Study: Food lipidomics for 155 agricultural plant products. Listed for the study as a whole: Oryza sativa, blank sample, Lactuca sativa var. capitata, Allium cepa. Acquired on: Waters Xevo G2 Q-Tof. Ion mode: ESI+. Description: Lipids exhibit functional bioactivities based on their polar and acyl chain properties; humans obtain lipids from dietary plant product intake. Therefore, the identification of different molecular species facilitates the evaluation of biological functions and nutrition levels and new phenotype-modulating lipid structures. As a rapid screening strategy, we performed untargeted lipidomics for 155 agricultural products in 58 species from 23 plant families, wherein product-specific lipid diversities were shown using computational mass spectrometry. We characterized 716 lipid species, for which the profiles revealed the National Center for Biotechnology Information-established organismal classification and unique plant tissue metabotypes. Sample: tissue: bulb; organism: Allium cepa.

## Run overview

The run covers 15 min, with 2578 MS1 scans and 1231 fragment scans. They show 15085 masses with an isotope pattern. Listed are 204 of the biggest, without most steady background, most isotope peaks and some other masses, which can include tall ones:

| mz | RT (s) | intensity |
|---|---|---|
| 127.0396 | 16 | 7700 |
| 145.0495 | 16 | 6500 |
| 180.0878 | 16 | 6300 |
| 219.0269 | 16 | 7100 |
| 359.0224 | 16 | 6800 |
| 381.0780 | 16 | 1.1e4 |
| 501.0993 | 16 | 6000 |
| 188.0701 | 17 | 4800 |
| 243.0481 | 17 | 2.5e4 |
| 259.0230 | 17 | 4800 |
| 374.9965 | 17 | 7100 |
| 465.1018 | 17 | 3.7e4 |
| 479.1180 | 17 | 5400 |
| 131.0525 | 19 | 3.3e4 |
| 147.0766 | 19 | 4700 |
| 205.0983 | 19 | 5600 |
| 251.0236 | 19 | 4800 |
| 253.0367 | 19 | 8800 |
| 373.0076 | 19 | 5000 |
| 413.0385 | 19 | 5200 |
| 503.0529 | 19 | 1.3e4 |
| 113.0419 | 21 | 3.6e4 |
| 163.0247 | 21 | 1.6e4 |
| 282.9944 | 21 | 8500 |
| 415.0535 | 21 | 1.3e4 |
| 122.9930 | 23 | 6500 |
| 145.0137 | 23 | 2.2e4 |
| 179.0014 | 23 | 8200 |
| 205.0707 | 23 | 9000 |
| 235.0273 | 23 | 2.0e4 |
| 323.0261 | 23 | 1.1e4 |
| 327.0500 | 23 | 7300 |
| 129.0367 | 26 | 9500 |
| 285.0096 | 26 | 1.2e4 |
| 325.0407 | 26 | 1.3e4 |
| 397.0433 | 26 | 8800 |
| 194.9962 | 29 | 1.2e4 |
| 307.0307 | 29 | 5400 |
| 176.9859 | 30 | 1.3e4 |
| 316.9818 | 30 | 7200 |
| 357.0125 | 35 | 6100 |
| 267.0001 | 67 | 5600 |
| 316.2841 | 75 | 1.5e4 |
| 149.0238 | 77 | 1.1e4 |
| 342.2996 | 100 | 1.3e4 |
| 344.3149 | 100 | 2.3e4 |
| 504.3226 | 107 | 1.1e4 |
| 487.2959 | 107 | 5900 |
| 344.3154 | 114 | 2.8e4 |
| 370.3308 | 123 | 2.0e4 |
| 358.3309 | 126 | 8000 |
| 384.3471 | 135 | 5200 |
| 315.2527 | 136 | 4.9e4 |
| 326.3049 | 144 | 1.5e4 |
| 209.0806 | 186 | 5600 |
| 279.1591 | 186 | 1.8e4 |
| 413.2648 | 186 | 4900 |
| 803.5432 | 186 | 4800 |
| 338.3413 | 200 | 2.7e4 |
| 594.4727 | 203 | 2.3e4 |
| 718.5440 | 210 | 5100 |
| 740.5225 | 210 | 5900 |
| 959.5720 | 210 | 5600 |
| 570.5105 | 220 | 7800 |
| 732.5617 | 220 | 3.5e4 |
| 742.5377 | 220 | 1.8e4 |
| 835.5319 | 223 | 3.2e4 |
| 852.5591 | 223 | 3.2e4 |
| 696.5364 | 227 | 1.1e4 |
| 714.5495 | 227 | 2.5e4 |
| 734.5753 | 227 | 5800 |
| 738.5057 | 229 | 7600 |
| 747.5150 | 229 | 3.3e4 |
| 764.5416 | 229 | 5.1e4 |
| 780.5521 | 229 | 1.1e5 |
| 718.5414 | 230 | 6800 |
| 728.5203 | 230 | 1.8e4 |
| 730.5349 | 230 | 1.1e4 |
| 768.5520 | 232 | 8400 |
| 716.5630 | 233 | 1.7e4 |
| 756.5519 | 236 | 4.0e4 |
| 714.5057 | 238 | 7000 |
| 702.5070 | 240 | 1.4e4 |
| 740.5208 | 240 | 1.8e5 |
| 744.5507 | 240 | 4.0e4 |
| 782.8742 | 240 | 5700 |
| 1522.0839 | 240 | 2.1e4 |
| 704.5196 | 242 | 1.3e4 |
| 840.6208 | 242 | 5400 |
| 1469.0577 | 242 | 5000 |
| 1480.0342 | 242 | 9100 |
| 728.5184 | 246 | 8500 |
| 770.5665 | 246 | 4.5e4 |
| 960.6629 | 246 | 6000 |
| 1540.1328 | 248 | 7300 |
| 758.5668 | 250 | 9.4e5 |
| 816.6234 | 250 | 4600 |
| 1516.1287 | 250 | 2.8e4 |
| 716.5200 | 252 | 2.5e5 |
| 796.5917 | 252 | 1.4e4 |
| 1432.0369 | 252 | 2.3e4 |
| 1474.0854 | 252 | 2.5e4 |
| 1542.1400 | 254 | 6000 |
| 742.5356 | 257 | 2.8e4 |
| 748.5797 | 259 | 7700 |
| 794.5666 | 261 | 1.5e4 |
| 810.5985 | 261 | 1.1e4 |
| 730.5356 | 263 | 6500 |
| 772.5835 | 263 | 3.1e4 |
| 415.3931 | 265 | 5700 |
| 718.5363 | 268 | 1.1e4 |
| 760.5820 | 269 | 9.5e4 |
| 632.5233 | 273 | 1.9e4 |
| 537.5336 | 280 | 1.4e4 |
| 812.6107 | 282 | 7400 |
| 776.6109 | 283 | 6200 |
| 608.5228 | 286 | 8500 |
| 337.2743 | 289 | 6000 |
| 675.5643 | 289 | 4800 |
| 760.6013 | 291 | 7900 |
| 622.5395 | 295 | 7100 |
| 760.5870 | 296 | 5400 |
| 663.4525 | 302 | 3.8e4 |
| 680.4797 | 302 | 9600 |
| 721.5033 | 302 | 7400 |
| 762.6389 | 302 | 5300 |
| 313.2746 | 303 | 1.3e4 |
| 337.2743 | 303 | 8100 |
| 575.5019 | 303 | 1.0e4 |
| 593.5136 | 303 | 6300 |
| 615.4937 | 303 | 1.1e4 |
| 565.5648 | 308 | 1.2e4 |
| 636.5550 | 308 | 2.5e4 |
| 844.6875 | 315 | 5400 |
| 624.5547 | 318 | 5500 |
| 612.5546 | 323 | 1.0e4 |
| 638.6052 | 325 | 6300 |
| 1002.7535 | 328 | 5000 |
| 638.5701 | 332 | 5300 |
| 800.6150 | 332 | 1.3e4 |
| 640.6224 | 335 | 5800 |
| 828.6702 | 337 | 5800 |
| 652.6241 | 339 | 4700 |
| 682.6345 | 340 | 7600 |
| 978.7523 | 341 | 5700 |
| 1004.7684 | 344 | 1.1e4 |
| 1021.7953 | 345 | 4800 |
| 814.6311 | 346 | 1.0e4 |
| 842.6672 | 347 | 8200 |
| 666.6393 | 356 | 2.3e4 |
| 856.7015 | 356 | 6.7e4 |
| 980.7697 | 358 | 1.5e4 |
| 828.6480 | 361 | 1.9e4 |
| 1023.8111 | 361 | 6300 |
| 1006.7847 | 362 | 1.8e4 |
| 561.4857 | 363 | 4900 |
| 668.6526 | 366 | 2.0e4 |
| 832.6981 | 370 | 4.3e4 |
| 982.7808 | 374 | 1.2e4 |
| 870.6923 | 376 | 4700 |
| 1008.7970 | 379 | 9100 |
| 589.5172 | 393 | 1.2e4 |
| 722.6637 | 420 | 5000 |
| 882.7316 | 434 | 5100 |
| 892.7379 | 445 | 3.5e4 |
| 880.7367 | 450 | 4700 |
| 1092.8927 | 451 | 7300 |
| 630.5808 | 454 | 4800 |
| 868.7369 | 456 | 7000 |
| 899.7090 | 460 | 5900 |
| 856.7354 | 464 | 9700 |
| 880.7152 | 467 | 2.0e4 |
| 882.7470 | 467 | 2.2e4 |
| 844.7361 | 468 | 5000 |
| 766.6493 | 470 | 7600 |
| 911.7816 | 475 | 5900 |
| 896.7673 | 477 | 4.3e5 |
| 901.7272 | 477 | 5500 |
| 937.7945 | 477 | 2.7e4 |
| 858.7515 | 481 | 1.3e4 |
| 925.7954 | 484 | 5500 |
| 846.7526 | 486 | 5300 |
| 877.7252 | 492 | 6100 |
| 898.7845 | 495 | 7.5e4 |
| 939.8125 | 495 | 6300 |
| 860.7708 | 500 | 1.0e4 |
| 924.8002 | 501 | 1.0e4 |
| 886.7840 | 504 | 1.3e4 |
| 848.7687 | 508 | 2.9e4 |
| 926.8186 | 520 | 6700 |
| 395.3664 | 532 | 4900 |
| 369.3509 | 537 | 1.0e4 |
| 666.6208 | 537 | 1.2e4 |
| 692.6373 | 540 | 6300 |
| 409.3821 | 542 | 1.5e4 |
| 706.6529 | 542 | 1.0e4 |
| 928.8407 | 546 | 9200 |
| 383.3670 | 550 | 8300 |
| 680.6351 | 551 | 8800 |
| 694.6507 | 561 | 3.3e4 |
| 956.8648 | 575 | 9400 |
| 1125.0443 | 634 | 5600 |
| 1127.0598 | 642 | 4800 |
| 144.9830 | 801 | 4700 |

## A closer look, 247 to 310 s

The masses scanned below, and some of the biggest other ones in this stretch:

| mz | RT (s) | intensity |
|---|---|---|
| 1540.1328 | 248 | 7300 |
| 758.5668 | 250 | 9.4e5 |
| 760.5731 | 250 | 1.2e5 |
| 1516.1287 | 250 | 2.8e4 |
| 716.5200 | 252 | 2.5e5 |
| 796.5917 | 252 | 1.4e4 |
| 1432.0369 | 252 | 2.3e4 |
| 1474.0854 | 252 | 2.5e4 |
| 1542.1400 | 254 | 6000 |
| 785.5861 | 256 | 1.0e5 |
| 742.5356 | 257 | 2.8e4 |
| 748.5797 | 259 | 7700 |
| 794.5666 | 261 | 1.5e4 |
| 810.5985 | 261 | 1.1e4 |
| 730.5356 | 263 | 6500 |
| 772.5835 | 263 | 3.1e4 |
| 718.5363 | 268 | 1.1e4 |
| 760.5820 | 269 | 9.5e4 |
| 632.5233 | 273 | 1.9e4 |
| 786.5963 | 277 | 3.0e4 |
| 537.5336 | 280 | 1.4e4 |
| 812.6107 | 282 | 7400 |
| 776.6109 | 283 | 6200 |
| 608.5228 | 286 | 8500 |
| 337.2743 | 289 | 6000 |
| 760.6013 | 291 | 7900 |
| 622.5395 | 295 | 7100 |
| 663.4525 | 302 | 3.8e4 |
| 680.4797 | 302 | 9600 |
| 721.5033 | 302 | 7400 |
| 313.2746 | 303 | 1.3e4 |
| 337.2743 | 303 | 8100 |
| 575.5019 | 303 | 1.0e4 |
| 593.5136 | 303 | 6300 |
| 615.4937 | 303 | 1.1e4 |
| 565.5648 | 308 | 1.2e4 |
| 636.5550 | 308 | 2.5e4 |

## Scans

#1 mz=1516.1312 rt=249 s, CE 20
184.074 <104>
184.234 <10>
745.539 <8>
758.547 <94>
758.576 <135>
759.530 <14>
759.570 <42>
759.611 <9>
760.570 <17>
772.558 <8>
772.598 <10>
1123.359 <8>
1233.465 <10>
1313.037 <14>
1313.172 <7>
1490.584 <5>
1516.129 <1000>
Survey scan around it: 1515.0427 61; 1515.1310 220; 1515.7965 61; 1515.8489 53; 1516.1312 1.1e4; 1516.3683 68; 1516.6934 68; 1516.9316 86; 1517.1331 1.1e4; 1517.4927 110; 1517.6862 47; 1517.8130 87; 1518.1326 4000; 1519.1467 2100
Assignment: Composition C84H161N2O16P2+; not identified further. Another ion of the same compound would help confirm this.

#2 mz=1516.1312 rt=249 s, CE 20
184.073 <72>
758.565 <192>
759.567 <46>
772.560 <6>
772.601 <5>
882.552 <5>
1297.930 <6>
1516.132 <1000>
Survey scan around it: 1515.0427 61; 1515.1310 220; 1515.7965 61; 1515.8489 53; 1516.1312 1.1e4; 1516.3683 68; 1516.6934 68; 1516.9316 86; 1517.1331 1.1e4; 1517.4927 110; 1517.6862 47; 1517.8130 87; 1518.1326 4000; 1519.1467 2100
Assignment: Composition C84H161N2O16P2+; not identified further. Another ion of the same compound would help confirm this.

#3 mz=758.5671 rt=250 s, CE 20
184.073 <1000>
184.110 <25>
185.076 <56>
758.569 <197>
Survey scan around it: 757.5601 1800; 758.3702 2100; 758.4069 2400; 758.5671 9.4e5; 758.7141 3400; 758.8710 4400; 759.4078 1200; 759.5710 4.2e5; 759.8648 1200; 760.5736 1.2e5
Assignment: A weak lead: PC 34:2, C42H80NO8P, [M+H]+.
Peak formulas, by exact mass:
758.569 = C42H81NO8P+ precursor
184.073 = C5H15NO4P+

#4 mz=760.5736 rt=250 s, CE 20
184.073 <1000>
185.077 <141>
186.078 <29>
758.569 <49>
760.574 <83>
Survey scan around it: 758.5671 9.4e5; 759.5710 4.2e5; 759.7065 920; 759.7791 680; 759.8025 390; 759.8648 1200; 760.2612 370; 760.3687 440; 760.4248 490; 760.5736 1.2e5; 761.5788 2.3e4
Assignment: Likely the lipid PC 34:2 (C42H80NO8P, [M+H]+). The selected precursor is its M+2 isotope peak.

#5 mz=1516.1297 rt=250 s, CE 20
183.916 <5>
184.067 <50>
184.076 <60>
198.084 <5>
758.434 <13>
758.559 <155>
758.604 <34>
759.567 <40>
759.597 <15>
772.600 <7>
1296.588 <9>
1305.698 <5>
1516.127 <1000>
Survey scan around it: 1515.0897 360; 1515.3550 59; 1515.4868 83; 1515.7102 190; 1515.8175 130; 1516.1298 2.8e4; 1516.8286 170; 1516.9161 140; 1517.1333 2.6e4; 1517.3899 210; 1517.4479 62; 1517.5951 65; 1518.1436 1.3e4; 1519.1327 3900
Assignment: Appears at about the same time as scan 3, and together they fit one molecule, C42H80NO8P, as [M+H]+ there and [2M+H]+ here. So this ion is probably C84H161N2O16P2+.

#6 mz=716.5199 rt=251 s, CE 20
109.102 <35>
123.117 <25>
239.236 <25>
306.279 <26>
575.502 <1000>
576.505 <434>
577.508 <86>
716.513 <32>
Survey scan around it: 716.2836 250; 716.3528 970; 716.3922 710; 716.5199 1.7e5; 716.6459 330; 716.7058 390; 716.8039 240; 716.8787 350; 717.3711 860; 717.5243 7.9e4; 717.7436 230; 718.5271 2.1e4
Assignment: [M+H]+ of PE 34:2, C39H74NO8P (rule-based lipid annotation).
Peak formulas, by exact mass:
575.502 = C37H67O4+ (loss of C2H8NO4P)

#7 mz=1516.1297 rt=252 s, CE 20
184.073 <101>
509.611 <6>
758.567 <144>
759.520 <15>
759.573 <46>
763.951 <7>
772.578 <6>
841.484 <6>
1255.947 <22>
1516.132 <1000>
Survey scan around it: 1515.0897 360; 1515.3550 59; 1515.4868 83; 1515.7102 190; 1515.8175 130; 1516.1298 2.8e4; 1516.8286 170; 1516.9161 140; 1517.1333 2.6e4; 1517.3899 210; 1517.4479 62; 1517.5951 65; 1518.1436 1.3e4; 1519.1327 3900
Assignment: Comes out with scan 3, and together they fit one molecule, C42H80NO8P, as [M+H]+ there and [2M+H]+ here. The ion is then C84H161N2O16P2+.

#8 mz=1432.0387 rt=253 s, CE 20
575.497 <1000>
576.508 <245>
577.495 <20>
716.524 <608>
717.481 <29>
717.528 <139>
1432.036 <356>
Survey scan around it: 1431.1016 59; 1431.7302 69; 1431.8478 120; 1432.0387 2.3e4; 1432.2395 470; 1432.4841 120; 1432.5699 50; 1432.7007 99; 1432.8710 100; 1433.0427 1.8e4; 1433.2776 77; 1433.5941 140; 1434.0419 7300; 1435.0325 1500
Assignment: Appears at about the same time as scan 6, and the two masses fit one molecule, C39H74NO8P, as [M+H]+ there and [2M+H]+ here. That would make the ion C78H149N2O16P2+.

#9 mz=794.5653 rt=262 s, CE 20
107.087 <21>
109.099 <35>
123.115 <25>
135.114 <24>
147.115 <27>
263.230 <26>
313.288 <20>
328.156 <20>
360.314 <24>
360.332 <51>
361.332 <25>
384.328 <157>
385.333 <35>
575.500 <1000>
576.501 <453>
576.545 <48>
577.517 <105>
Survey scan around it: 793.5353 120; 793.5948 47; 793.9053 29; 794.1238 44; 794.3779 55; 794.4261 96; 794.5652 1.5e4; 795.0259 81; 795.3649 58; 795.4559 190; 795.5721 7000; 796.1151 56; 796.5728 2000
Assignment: Tentative composition C43H82NNaO8P+.
Peak formulas, by exact mass:
384.328 = C26H42NO+

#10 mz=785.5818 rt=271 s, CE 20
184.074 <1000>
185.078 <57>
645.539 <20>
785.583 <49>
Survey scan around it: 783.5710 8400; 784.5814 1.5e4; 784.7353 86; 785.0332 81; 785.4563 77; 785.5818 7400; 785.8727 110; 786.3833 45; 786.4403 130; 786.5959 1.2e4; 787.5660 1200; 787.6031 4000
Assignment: Likely the lipid PC 36:3 (C44H82NO8P, [M+H]+). The selected precursor is its M+1 isotope peak.

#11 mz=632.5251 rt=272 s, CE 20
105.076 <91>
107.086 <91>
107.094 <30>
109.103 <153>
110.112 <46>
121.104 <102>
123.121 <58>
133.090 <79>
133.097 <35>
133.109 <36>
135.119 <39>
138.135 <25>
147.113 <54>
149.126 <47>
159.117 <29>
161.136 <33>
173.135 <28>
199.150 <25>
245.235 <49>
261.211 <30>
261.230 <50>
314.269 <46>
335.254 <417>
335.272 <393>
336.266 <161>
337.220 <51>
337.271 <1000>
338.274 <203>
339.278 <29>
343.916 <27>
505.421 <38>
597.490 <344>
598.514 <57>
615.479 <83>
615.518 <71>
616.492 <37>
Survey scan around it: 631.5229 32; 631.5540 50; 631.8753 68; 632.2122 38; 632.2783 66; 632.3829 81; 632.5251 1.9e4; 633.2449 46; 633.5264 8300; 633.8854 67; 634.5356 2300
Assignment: Tentative composition C39H70NO5+.
Peak formulas, by exact mass:
597.490 = C39H65O4+ (loss of H2O + NH3)
337.271 = C21H37O3+
335.272 = C25H35+
314.269 = C18H36NO3+
107.086 = C8H11+

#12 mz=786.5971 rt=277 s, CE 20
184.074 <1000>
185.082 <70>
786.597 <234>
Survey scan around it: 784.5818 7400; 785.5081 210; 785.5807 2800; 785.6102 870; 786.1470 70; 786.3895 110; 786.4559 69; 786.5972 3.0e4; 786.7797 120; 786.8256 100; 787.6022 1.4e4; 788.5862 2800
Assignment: Tentative composition C44H85NO8P+.
Peak formulas, by exact mass:
786.597 = C44H85NO8P+ precursor
185.082 = C9H13O4+

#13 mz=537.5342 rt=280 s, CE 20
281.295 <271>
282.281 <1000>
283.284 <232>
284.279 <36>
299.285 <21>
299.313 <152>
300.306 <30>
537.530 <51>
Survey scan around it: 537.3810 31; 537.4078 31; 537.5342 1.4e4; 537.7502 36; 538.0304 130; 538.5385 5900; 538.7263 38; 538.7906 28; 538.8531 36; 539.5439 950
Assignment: Tentatively N-[2-(hexadecanoylamino)ethyl]hexadecanamide, CCCCCCCCCCCCCCCC(=O)NCCNC(=O)CCCCCCCCCCCCCCC or a related isomer (C34H68N2O2, [M+H]+).
Peak formulas, by exact mass:
537.530 = C34H69N2O2+ precursor
282.281 = C18H36NO+
281.295 = C18H37N2+

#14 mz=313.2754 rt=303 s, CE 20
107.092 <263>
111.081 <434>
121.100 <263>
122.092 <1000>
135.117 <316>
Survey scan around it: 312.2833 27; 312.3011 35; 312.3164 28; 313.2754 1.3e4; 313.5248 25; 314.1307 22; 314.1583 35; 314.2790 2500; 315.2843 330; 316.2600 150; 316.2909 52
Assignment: Composition C19H37O3+; not identified further. May be an in-source fragment. Much of the strong signal is not assigned to this ion.

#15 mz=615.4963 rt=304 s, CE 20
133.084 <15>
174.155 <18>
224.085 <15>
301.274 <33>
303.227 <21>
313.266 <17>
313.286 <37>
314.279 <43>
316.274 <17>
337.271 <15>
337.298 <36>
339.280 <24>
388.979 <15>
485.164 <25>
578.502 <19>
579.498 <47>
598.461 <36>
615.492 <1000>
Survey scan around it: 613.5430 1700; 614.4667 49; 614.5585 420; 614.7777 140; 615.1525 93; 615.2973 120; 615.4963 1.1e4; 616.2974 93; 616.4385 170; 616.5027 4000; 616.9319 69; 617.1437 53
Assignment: Tentative composition C37H68NaO5+. Another ion of the same compound would help confirm this.

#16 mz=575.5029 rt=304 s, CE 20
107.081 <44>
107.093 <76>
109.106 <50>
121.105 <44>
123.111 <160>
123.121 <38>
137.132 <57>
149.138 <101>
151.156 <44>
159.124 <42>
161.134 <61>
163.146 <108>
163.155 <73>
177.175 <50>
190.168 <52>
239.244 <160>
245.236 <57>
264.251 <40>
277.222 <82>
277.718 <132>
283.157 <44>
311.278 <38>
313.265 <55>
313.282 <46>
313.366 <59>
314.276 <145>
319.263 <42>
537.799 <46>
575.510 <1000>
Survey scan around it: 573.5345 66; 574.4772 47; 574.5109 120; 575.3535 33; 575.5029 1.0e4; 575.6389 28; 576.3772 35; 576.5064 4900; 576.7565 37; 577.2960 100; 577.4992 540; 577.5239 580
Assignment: Low-mass fragments fit 163.155 C6H19N4O+, 161.134 C12H17+. Formula: undetermined. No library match.

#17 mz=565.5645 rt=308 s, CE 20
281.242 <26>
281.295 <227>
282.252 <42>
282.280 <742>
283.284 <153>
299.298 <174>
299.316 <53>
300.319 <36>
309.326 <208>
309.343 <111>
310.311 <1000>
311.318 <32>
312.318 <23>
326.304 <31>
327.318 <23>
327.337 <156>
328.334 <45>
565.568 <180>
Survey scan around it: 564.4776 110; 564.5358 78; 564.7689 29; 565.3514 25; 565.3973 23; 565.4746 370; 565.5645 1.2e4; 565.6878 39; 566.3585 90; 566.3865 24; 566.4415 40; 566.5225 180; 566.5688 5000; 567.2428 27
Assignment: Likely N-[2-(hexadecanoylamino)ethyl]octadecanamide, CCCCCCCCCCCCCCCCCC(=O)NCCNC(=O)CCCCCCCCCCCCCCC or a close isomer (C36H72N2O2, [M+H]+).
Peak formulas, by exact mass:
565.568 = C36H73N2O2+ precursor
327.337 = C20H43N2O+
310.311 = C20H40NO+
309.326 = C20H41N2+
282.280 = C18H36NO+
281.295 = C18H37N2+

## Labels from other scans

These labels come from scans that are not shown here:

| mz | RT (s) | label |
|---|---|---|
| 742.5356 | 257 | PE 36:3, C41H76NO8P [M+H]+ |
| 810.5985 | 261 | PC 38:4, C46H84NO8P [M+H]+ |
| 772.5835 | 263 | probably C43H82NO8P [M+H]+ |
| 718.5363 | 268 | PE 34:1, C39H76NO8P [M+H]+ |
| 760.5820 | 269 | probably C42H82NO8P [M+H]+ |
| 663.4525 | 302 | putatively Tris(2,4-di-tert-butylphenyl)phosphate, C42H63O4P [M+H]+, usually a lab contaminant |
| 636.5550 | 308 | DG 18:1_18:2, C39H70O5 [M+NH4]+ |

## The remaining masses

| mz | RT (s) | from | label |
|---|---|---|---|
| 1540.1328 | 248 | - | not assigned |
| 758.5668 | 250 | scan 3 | tentatively PC 34:2, C42H80NO8P [M+H]+ |
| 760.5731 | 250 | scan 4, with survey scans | probably an isotope peak of 758.5668 |
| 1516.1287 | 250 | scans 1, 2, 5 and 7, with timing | probably [2M+H]+ of the molecule that gives 758.5668 (tentatively PC 34:2) |
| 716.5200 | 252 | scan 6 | PE 34:2, C39H74NO8P [M+H]+ |
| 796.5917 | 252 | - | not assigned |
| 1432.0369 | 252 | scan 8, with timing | probably [2M+H]+ of the molecule that gives 716.5200 (PE 34:2) |
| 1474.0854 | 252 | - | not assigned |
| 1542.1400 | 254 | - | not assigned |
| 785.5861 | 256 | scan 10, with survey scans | probably an isotope peak of 784.5820 |
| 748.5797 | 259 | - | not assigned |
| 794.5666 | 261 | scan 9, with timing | probably [M+Na]+ of the molecule that gives 772.5835 (C43H82NO8P) |
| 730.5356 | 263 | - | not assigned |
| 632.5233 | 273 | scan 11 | tentatively C39H70NO5+ |
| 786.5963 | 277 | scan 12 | tentatively C44H85NO8P+ |
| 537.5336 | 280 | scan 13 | tentatively N-[2-(hexadecanoylamino)ethyl]hexadecanamide or an isomer, C34H68N2O2 [M+H]+, usually a lab contaminant |
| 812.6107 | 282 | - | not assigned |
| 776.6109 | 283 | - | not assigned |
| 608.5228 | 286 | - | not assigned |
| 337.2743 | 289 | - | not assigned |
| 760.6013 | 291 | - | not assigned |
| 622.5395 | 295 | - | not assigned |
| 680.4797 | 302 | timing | probably [M+NH4]+ of the molecule that gives 663.4525 (putatively Tris(2,4-di-tert-butylphenyl)phosphate), usually a lab contaminant |
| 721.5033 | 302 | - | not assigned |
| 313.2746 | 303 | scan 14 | probably C19H37O3+ (the spectrum may be mixed) |
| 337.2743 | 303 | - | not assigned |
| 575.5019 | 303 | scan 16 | not assigned |
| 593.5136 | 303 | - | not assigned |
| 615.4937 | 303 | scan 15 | tentatively C37H68NaO5+ |
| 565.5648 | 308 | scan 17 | likely N-[2-(hexadecanoylamino)ethyl]octadecanamide or an isomer, C36H72N2O2 [M+H]+, usually a lab contaminant |

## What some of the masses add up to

- At 250 s, 2 masses probably come from one molecule, tentatively PC 34:2 (C42H80NO8P): 758.5668 [M+H]+ and 1516.1287 [2M+H]+.
- At 252 s, 2 masses probably come from one molecule, PE 34:2 (C39H74NO8P): 716.5200 [M+H]+ and 1432.0369 [2M+H]+.
- At 263 s, 2 masses probably come from one molecule, C43H82NO8P: 772.5835 [M+H]+ and 794.5666 [M+Na]+.
- At 302 s, 2 masses probably come from one molecule, putatively Tris(2,4-di-tert-butylphenyl)phosphate (C42H63O4P), usually a lab contaminant: 663.4525 [M+H]+ and 680.4797 [M+NH4]+.